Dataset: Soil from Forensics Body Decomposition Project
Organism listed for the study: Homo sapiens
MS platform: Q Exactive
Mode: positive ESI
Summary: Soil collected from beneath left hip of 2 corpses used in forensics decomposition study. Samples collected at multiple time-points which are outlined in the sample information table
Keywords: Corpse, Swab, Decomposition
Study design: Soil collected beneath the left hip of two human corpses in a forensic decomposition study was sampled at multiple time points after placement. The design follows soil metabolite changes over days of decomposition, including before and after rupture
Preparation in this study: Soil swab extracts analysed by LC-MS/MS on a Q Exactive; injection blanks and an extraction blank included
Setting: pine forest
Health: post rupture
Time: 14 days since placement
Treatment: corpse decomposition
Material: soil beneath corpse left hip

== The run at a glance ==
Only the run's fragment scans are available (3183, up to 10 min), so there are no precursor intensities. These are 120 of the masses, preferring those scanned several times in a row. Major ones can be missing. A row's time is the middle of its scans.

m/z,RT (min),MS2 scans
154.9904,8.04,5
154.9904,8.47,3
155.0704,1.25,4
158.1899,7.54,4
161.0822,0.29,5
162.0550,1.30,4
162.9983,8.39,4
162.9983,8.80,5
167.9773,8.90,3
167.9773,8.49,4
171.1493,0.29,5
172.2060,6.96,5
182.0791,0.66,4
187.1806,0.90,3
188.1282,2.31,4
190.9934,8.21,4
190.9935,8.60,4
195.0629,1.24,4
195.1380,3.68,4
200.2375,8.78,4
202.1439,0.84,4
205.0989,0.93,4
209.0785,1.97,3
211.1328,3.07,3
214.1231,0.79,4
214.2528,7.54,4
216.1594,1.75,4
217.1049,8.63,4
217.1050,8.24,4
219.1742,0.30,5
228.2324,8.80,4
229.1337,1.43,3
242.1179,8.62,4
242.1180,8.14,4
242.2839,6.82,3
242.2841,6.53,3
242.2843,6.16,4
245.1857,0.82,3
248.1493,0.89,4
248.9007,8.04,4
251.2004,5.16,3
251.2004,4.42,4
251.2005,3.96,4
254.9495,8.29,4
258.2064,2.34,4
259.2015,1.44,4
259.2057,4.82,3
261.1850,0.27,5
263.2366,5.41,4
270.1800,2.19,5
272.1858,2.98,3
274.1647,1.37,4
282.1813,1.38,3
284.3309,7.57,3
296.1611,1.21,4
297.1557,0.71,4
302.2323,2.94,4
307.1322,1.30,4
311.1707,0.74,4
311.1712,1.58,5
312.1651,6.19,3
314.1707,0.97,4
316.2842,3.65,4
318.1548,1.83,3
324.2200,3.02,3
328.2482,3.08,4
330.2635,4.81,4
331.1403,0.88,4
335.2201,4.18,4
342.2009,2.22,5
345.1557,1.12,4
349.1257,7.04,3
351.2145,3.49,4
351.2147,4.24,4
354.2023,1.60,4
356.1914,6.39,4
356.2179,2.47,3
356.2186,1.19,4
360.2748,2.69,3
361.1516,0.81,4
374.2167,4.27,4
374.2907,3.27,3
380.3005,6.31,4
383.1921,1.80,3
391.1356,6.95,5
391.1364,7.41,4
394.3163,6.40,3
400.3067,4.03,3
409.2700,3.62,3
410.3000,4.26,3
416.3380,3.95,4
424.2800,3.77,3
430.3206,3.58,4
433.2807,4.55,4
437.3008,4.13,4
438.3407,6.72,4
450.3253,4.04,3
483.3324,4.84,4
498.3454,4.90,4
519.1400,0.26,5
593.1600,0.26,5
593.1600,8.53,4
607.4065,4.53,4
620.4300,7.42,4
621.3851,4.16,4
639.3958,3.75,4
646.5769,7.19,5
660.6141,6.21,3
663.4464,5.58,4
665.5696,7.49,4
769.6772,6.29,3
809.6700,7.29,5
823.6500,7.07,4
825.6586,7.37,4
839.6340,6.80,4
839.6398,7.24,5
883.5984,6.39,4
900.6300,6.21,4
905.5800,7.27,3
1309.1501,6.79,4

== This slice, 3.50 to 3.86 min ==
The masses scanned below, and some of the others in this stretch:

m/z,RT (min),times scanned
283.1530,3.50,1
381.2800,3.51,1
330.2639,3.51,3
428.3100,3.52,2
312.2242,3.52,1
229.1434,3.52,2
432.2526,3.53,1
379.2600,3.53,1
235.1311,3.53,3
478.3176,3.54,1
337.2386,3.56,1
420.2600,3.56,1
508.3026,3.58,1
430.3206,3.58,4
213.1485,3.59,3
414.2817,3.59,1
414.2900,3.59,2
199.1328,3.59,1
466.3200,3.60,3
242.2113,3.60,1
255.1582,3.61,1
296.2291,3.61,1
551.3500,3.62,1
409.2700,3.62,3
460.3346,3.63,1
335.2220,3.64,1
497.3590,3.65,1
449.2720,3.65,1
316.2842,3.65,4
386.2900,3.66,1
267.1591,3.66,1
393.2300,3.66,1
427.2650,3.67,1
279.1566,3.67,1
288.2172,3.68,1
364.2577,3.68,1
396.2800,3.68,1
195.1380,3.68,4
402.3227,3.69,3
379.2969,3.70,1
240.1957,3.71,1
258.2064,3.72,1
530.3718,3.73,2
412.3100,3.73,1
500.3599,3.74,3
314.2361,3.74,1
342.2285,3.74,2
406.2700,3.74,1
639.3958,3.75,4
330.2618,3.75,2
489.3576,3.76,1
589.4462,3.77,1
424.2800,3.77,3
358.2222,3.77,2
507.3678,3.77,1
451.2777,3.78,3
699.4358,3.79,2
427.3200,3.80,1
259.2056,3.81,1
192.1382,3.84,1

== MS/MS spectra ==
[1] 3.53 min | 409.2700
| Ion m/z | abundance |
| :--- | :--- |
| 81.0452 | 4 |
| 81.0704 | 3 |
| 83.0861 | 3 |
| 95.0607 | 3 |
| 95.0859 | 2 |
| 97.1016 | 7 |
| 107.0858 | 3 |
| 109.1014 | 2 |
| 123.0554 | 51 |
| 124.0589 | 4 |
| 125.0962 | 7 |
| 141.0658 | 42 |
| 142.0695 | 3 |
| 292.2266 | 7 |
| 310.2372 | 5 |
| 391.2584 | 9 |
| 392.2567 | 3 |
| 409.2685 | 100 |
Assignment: Best formula C22H36N2O5 as [M+H]+; not identified further.
Annotated peaks: m/z 409.2685 C22H37N2O5+ precursor; m/z 391.2584 C22H35N2O4+ loss of H2O; m/z 310.2372 C18H32NO3+ loss of C4H5NO2; m/z 292.2266 C18H30NO2+; m/z 141.0658 C6H9N2O2+; m/z 123.0554 C6H7N2O+; m/z 109.1014 C8H13+; m/z 107.0858 C8H11+; m/z 97.1016 C7H13+; m/z 95.0859 C7H11+; m/z 95.0607 C5H7N2+; m/z 83.0861 C6H11+; m/z 81.0704 C6H9+; m/z 81.0452 C4H5N2+

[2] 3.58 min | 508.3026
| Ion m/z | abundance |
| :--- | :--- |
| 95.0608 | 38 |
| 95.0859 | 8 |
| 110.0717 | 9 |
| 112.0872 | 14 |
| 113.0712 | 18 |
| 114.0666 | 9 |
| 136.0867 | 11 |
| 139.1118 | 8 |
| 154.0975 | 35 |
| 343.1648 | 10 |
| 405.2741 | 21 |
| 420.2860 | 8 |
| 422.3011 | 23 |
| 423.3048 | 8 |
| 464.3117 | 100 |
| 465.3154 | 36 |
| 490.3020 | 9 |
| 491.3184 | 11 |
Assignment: Low-mass fragments fit 154.0975 C7H12N3O+, 139.1118 C9H15O+, 136.0867 C7H10N3+, 114.0666 C4H8N3O+, 113.0712 C5H9N2O+, 112.0872 C5H10N3+, 110.0717 C5H8N3+, 95.0859 C7H11+, 95.0608 C5H7N2+.

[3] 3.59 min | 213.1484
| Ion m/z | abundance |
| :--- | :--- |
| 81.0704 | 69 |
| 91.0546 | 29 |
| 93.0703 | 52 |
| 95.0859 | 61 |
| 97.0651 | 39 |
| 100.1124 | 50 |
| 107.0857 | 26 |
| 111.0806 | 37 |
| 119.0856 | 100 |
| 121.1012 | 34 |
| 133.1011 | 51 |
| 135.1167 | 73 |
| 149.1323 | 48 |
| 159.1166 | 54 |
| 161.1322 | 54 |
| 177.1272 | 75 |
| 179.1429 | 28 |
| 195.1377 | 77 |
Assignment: Composition C12H21O3+; not identified further.
Annotated peaks: m/z 195.1377 C12H19O2+ loss of H2O; m/z 177.1272 C12H17O+ loss of 2 H2O; m/z 159.1166 C12H15+ loss of 3 H2O; m/z 149.1323 C11H17+ loss of CH2O2 + H2O; m/z 135.1167 C10H15+ loss of C2H6O3; m/z 119.0856 C9H11+; m/z 111.0806 C7H11O+; m/z 107.0857 C8H11+; m/z 97.0651 C6H9O+; m/z 95.0859 C7H11+; m/z 93.0703 C7H9+; m/z 91.0546 C7H7+; m/z 81.0704 C6H9+

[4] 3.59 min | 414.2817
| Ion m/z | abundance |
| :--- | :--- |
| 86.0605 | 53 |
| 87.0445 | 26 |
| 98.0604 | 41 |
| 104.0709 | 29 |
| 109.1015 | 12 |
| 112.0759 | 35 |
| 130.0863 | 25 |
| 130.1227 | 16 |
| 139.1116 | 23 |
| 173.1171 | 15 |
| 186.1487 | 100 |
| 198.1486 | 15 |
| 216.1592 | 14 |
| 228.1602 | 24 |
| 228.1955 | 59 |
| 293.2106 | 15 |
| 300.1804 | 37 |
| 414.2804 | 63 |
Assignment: Low-mass fragments fit 130.1227 C7H16NO+, 130.0863 C6H12NO2+, 112.0759 C6H10NO+, 109.1015 C8H13+, 104.0709 C4H10NO2+, 98.0604 C5H8NO+, 87.0445 C4H7O2+, 86.0605 C4H8NO+.

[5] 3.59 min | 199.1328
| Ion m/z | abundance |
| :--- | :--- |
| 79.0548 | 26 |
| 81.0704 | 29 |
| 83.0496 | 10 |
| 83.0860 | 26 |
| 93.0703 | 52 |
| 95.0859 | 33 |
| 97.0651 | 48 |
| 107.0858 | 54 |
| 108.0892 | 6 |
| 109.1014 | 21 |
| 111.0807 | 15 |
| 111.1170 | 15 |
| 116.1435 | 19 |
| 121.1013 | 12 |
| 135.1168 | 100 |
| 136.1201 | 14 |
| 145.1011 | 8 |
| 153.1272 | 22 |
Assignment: Composition C11H19O3+; not identified further.
Annotated peaks: m/z 153.1272 C10H17O+ loss of CH2O2; m/z 145.1011 C11H13+ loss of 3 H2O; m/z 135.1168 C10H15+ loss of CH2O2 + H2O; m/z 111.1170 C8H15+ loss of C3H4O3; m/z 111.0807 C7H11O+ loss of C4H8O2; m/z 109.1014 C8H13+ loss of C3H6O3; m/z 107.0858 C8H11+ loss of C3H8O3; m/z 97.0651 C6H9O+; m/z 95.0859 C7H11+; m/z 93.0703 C7H9+; m/z 83.0860 C6H11+; m/z 83.0496 C5H7O+; m/z 81.0704 C6H9+; m/z 79.0548 C6H7+

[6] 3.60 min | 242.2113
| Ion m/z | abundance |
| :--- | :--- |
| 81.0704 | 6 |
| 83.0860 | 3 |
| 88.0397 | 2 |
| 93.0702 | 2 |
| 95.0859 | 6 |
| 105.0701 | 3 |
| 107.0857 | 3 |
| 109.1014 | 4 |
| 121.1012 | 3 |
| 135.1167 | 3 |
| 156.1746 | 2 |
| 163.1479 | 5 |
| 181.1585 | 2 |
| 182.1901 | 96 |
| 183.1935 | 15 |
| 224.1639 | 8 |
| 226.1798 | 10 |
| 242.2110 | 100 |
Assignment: C14H28NO2+; most likely C14H27NO2 as [M+H]+. No structure assigned.
Annotated peaks: m/z 242.2110 C14H28NO2+ precursor; m/z 226.1798 C13H24NO2+ loss of CH4; m/z 182.1901 C12H24N+ loss of C2H4O2; m/z 163.1479 C12H19+; m/z 109.1014 C8H13+; m/z 95.0859 C7H11+; m/z 81.0704 C6H9+

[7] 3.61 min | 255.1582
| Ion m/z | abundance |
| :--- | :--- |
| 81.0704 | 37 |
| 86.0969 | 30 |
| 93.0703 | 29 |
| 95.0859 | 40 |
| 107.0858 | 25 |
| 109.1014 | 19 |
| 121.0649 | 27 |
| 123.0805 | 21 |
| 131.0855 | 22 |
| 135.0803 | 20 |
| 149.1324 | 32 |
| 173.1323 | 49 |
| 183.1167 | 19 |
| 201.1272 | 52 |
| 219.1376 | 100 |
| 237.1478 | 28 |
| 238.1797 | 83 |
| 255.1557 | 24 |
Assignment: Neutral losses: H2O to 237.1478, 2 H2O to 219.1376, 3 H2O to 201.1272, C6H10O4 to 109.1014. Low-mass fragments fit 149.1324 C11H17+, 123.0805 C8H11O+, 121.0649 C8H9O+, 109.1014 C8H13+, 107.0858 C8H11+, 95.0859 C7H11+, 93.0703 C7H9+, 86.0969 C5H12N+, 81.0704 C6H9+.

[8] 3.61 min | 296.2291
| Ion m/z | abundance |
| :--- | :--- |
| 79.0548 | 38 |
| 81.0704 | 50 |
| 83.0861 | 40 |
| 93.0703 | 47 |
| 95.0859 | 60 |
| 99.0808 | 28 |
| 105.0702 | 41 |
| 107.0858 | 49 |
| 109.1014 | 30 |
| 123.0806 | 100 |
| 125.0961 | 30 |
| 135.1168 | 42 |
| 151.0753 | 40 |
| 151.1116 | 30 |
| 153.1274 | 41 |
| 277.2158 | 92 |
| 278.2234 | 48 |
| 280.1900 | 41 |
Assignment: Low-mass fragments fit 95.0859 C7H11+, 93.0703 C7H9+, 83.0861 C6H11+, 81.0704 C6H9+, 79.0548 C6H7+.

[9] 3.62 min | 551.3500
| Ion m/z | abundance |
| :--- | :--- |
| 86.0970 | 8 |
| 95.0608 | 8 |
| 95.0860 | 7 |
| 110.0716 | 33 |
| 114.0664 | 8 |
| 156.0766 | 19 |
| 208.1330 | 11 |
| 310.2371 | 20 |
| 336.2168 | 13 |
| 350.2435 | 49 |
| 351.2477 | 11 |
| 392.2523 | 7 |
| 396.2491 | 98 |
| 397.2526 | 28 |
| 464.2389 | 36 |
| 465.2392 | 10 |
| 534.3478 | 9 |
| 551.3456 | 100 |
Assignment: Low-mass fragments fit 156.0766 C6H10N3O2+, 114.0664 C4H8N3O+, 110.0716 C5H8N3+, 95.0860 C7H11+, 95.0608 C5H7N2+, 86.0970 C5H12N+.

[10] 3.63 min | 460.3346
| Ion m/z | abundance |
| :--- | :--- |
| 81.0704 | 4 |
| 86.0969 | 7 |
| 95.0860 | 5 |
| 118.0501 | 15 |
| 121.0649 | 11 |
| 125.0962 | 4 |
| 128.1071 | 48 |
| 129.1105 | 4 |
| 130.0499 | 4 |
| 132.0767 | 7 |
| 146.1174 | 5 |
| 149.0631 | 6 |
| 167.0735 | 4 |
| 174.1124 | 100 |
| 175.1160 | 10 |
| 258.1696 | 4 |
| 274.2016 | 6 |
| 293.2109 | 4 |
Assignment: Low-mass fragments fit 128.1071 C7H14NO+, 121.0649 C8H9O+, 118.0501 C4H8NO3+, 86.0969 C5H12N+.

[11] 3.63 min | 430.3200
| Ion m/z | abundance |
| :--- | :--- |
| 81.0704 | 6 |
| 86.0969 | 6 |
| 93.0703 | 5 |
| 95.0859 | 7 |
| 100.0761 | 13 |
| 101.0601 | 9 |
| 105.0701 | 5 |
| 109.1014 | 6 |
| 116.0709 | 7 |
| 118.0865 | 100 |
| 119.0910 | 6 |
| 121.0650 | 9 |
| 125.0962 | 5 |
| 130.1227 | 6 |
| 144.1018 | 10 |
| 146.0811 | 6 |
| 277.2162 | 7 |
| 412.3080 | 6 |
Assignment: Low-mass fragments fit 146.0811 C6H12NO3+, 130.1227 C7H16NO+, 121.0650 C8H9O+, 118.0865 C5H12NO2+, 116.0709 C5H10NO2+, 109.1014 C8H13+, 101.0601 C5H9O2+, 100.0761 C5H10NO+, 95.0859 C7H11+, 93.0703 C7H9+, 86.0969 C5H12N+, 81.0704 C6H9+.

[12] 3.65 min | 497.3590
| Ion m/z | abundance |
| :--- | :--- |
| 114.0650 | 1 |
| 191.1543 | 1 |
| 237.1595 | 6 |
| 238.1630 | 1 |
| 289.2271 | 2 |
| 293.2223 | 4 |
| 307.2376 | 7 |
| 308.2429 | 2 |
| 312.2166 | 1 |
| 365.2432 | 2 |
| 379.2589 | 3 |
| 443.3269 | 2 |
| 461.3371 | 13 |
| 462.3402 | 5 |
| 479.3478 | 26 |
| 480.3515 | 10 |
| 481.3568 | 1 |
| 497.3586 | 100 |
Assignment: Ion formula probably C27H49N2O6+.
Annotated peaks: m/z 497.3586 C27H49N2O6+ precursor; m/z 479.3478 C27H47N2O5+ loss of H2O; m/z 461.3371 C27H45N2O4+ loss of 2 H2O; m/z 443.3269 C27H43N2O3+ loss of 3 H2O; m/z 379.2589 C21H35N2O4+; m/z 365.2432 C20H33N2O4+; m/z 312.2166 C17H30NO4+; m/z 307.2376 C18H31N2O2+; m/z 293.2223 C17H29N2O2+; m/z 289.2271 C18H29N2O+; m/z 237.1595 C13H21N2O2+; m/z 191.1543 C12H19N2+

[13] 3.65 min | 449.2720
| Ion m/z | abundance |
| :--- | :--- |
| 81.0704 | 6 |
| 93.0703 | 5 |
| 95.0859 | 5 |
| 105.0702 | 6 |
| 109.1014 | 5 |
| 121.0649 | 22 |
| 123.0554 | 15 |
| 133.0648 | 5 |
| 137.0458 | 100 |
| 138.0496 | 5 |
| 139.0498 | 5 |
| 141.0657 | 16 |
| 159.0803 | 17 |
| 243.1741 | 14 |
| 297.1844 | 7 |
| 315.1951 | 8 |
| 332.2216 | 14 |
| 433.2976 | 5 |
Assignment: Low-mass fragments fit 141.0657 C6H9N2O2+, 139.0498 C6H7N2O2+, 137.0458 C5H5N4O+, 123.0554 C6H7N2O+, 121.0649 C8H9O+, 105.0702 C8H9+, 95.0859 C7H11+, 93.0703 C7H9+, 81.0704 C6H9+.

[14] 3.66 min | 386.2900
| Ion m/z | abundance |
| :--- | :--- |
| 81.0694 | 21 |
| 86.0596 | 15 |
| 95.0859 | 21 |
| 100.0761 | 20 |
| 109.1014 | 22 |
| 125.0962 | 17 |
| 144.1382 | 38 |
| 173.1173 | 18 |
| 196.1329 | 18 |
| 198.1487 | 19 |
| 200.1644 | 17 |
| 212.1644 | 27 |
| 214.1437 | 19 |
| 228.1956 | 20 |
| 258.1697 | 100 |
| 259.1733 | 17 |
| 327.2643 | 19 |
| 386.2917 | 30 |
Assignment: Ion formula probably C21H40NO5+.
Ranked candidates for C21H36O5 [M+NH4]+: Carboprost, CCCCCC(C)(O)C=CC1C(O)CC(O)C1CC=CCCCC(=O)O: 0.10; something else: 0.90
Annotated peaks: m/z 386.2917 C21H40NO5+ precursor; m/z 258.1697 C13H24NO4+; m/z 228.1956 C13H26NO2+; m/z 214.1437 C11H20NO3+; m/z 212.1644 C12H22NO2+; m/z 200.1644 C11H22NO2+; m/z 198.1487 C11H20NO2+; m/z 196.1329 C11H18NO2+; m/z 173.1173 C9H17O3+; m/z 144.1382 C8H18NO+; m/z 109.1014 C8H13+; m/z 100.0761 C5H10NO+; m/z 95.0859 C7H11+; m/z 86.0596 C4H8NO+; m/z 81.0694 C6H9+

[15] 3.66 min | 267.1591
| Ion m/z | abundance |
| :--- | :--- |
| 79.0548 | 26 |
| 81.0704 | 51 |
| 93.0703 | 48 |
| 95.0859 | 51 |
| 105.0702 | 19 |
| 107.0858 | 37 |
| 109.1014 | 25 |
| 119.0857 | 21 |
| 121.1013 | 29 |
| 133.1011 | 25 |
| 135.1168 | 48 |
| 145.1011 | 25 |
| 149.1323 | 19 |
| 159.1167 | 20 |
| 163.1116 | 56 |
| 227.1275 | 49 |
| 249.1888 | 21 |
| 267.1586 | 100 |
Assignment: Composition C15H23O4+; not identified further.
Annotated peaks: m/z 267.1586 C15H23O4+ precursor; m/z 227.1275 C12H19O4+ loss of C3H4; m/z 163.1116 C11H15O+; m/z 159.1167 C12H15+; m/z 149.1323 C11H17+; m/z 145.1011 C11H13+; m/z 135.1168 C10H15+; m/z 119.0857 C9H11+; m/z 109.1014 C8H13+; m/z 107.0858 C8H11+; m/z 105.0702 C8H9+; m/z 95.0859 C7H11+; m/z 93.0703 C7H9+; m/z 81.0704 C6H9+; m/z 79.0548 C6H7+

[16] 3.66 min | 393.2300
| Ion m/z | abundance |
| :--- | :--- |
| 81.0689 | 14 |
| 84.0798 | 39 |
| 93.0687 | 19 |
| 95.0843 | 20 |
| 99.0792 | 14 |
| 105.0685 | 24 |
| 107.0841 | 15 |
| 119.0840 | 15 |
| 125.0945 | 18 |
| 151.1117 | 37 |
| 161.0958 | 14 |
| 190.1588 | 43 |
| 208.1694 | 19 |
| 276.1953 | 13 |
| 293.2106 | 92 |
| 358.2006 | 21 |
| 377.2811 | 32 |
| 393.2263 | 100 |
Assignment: No confident match or formula.

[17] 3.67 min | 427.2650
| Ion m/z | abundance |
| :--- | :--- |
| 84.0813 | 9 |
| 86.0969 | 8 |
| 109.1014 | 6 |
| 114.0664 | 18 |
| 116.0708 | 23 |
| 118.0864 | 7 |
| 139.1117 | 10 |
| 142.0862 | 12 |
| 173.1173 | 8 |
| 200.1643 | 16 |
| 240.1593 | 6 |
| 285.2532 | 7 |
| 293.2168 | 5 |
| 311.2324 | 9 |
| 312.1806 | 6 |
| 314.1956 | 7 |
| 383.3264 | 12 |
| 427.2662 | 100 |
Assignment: Low-mass fragments fit 173.1173 C9H17O3+, 139.1117 C9H15O+, 118.0864 C5H12NO2+, 116.0708 C5H10NO2+, 114.0664 C4H8N3O+, 109.1014 C8H13+, 86.0969 C5H12N+, 84.0813 C5H10N+.

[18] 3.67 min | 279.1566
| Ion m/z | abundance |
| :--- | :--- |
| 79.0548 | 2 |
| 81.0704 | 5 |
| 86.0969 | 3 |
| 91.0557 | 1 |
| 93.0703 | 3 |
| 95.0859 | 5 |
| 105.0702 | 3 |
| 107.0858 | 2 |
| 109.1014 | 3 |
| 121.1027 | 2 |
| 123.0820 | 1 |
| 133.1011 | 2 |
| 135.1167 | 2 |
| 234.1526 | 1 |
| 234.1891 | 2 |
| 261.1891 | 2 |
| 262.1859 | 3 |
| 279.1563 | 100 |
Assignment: Low-mass fragments fit 135.1167 C10H15+, 109.1014 C8H13+, 107.0858 C8H11+, 95.0859 C7H11+, 93.0703 C7H9+, 86.0969 C5H12N+, 81.0704 C6H9+, 79.0548 C6H7+.

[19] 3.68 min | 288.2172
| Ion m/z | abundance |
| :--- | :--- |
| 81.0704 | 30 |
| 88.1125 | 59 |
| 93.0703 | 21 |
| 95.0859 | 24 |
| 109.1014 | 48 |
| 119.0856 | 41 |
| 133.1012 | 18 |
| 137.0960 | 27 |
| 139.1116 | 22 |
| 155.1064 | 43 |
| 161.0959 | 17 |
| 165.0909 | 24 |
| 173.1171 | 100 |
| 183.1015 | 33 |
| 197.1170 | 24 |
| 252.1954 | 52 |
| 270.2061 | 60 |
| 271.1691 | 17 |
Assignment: Composition C15H30NO4+; not identified further.
Annotated peaks: m/z 270.2061 C15H28NO3+ loss of H2O; m/z 252.1954 C15H26NO2+ loss of 2 H2O; m/z 173.1171 C9H17O3+; m/z 155.1064 C9H15O2+; m/z 139.1116 C9H15O+; m/z 137.0960 C9H13O+; m/z 119.0856 C9H11+; m/z 109.1014 C8H13+; m/z 95.0859 C7H11+; m/z 93.0703 C7H9+; m/z 88.1125 C5H14N+; m/z 81.0704 C6H9+

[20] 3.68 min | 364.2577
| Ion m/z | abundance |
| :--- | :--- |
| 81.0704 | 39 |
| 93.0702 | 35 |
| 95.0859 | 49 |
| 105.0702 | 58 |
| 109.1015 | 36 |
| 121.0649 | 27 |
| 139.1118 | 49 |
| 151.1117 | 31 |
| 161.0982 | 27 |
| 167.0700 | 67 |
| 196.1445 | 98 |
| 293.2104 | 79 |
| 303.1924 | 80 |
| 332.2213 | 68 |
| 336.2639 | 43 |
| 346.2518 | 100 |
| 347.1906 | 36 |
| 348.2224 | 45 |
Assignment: Neutral losses: CO to 336.2639. Low-mass fragments fit 151.1117 C10H15O+, 139.1118 C9H15O+, 121.0649 C8H9O+, 109.1015 C8H13+, 105.0702 C8H9+, 95.0859 C7H11+, 93.0702 C7H9+, 81.0704 C6H9+.

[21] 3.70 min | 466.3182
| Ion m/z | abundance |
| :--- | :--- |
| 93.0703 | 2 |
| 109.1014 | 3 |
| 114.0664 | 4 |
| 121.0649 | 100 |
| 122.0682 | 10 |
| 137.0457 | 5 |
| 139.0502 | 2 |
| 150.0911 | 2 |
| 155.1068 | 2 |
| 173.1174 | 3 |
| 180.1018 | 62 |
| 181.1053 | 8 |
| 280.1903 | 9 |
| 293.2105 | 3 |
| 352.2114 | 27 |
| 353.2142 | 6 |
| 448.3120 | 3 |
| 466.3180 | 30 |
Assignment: Ion formula probably C26H44NO6+.
Annotated peaks: m/z 466.3180 C26H44NO6+ precursor; m/z 352.2114 C19H30NO5+; m/z 280.1903 C16H26NO3+; m/z 180.1018 C10H14NO2+; m/z 121.0649 C8H9O+

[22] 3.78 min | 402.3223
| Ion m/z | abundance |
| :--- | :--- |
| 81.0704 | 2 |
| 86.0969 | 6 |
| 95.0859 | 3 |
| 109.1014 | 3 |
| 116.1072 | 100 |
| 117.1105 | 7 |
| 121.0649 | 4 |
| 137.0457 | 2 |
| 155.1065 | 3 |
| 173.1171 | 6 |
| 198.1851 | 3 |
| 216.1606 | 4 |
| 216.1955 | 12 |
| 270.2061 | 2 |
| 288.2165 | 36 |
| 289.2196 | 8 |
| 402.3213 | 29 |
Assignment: Tentative formulas, best first: C22H44NO5+, score 0.88. The first would be C22H43NO5 as [M+H]+. If C22H44NO5+: assigned ions: 288.2165 C15H30NO4+, 216.1955 C12H26NO2+, 173.1171 C9H17O3+, 121.0649 C8H9O+, 116.1072 C6H14NO+, 86.0969 C5H12N+.

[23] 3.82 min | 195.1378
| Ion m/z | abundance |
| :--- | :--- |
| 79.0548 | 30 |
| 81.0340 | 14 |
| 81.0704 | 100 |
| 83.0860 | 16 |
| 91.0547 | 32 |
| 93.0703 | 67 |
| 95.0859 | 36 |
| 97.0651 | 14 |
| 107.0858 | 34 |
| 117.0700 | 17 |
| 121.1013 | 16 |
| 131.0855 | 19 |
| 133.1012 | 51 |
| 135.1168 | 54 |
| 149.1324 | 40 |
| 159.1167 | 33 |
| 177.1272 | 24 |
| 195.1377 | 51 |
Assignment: Composition C12H19O2+; not identified further.
Annotated peaks: m/z 195.1377 C12H19O2+ precursor; m/z 177.1272 C12H17O+ loss of H2O; m/z 159.1167 C12H15+ loss of 2 H2O; m/z 149.1324 C11H17+ loss of CH2O2; m/z 135.1168 C10H15+ loss of C2H4O2; m/z 131.0855 C10H11+; m/z 117.0700 C9H9+; m/z 107.0858 C8H11+ loss of C4H8O2; m/z 97.0651 C6H9O+ loss of C6H10O; m/z 95.0859 C7H11+; m/z 93.0703 C7H9+; m/z 91.0547 C7H7+; m/z 83.0860 C6H11+; m/z 81.0704 C6H9+; m/z 81.0340 C5H5O+; m/z 79.0548 C6H7+

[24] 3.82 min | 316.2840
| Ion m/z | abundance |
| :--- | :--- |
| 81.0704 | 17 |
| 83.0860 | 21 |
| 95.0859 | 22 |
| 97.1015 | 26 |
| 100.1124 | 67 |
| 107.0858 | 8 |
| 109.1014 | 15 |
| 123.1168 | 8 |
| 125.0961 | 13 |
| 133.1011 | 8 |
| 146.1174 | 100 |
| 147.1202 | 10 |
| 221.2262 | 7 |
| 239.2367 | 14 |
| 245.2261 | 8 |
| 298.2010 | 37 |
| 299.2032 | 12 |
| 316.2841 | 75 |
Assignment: Ion formula probably C18H38NO3+.
Annotated peaks: m/z 316.2841 C18H38NO3+ precursor; m/z 245.2261 C18H29+; m/z 239.2367 C16H31O+ loss of C2H7NO2; m/z 221.2262 C16H29+; m/z 146.1174 C7H16NO2+; m/z 123.1168 C9H15+; m/z 109.1014 C8H13+; m/z 107.0858 C8H11+; m/z 100.1124 C6H14N+; m/z 97.1015 C7H13+; m/z 95.0859 C7H11+; m/z 83.0860 C6H11+; m/z 81.0704 C6H9+

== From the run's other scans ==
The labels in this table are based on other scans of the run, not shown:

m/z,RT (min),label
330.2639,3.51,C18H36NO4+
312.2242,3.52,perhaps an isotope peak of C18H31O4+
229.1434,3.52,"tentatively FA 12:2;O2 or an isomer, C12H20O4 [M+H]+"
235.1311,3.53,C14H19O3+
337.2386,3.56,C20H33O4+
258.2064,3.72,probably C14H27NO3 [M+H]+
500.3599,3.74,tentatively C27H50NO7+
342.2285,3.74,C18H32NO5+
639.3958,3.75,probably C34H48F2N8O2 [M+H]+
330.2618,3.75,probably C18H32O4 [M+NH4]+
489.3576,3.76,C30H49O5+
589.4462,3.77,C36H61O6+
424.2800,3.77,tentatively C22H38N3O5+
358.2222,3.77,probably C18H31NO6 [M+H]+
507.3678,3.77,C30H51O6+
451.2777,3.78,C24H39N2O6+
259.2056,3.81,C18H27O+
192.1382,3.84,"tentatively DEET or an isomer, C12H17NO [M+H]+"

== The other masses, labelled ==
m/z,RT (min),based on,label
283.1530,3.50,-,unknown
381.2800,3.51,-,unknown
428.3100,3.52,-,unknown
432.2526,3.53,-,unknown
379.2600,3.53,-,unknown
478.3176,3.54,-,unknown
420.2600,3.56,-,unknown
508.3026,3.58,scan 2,unknown
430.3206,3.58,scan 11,unknown
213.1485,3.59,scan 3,C12H21O3+
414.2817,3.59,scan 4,unknown
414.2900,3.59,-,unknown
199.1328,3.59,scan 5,C11H19O3+
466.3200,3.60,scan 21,tentatively C26H44NO6+
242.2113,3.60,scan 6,probably C14H27NO2 [M+H]+
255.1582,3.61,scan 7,unknown
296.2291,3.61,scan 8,unknown
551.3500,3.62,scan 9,unknown
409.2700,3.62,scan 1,probably C22H36N2O5 [M+H]+
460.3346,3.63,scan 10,unknown
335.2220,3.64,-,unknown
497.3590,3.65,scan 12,tentatively C27H49N2O6+
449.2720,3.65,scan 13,unknown
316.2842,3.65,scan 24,tentatively C18H38NO3+
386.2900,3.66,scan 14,tentatively C21H40NO5+
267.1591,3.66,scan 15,C15H23O4+
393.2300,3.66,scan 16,unknown
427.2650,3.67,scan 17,unknown
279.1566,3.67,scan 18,unknown
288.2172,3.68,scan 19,C15H30NO4+
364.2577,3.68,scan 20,unknown
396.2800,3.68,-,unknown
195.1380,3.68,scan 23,C12H19O2+
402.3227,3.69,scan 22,unknown
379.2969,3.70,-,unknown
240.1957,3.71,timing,probably [M+H-H2O]+ of the molecule that gives 258.2064 (C14H27NO3)
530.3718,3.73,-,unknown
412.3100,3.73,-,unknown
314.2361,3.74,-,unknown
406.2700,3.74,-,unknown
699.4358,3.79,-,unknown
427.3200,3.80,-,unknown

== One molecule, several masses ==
- At 3.72 min, 2 masses probably come from one molecule, C14H27NO3: 258.2064 [M+H]+ and 240.1957 [M+H-H2O]+.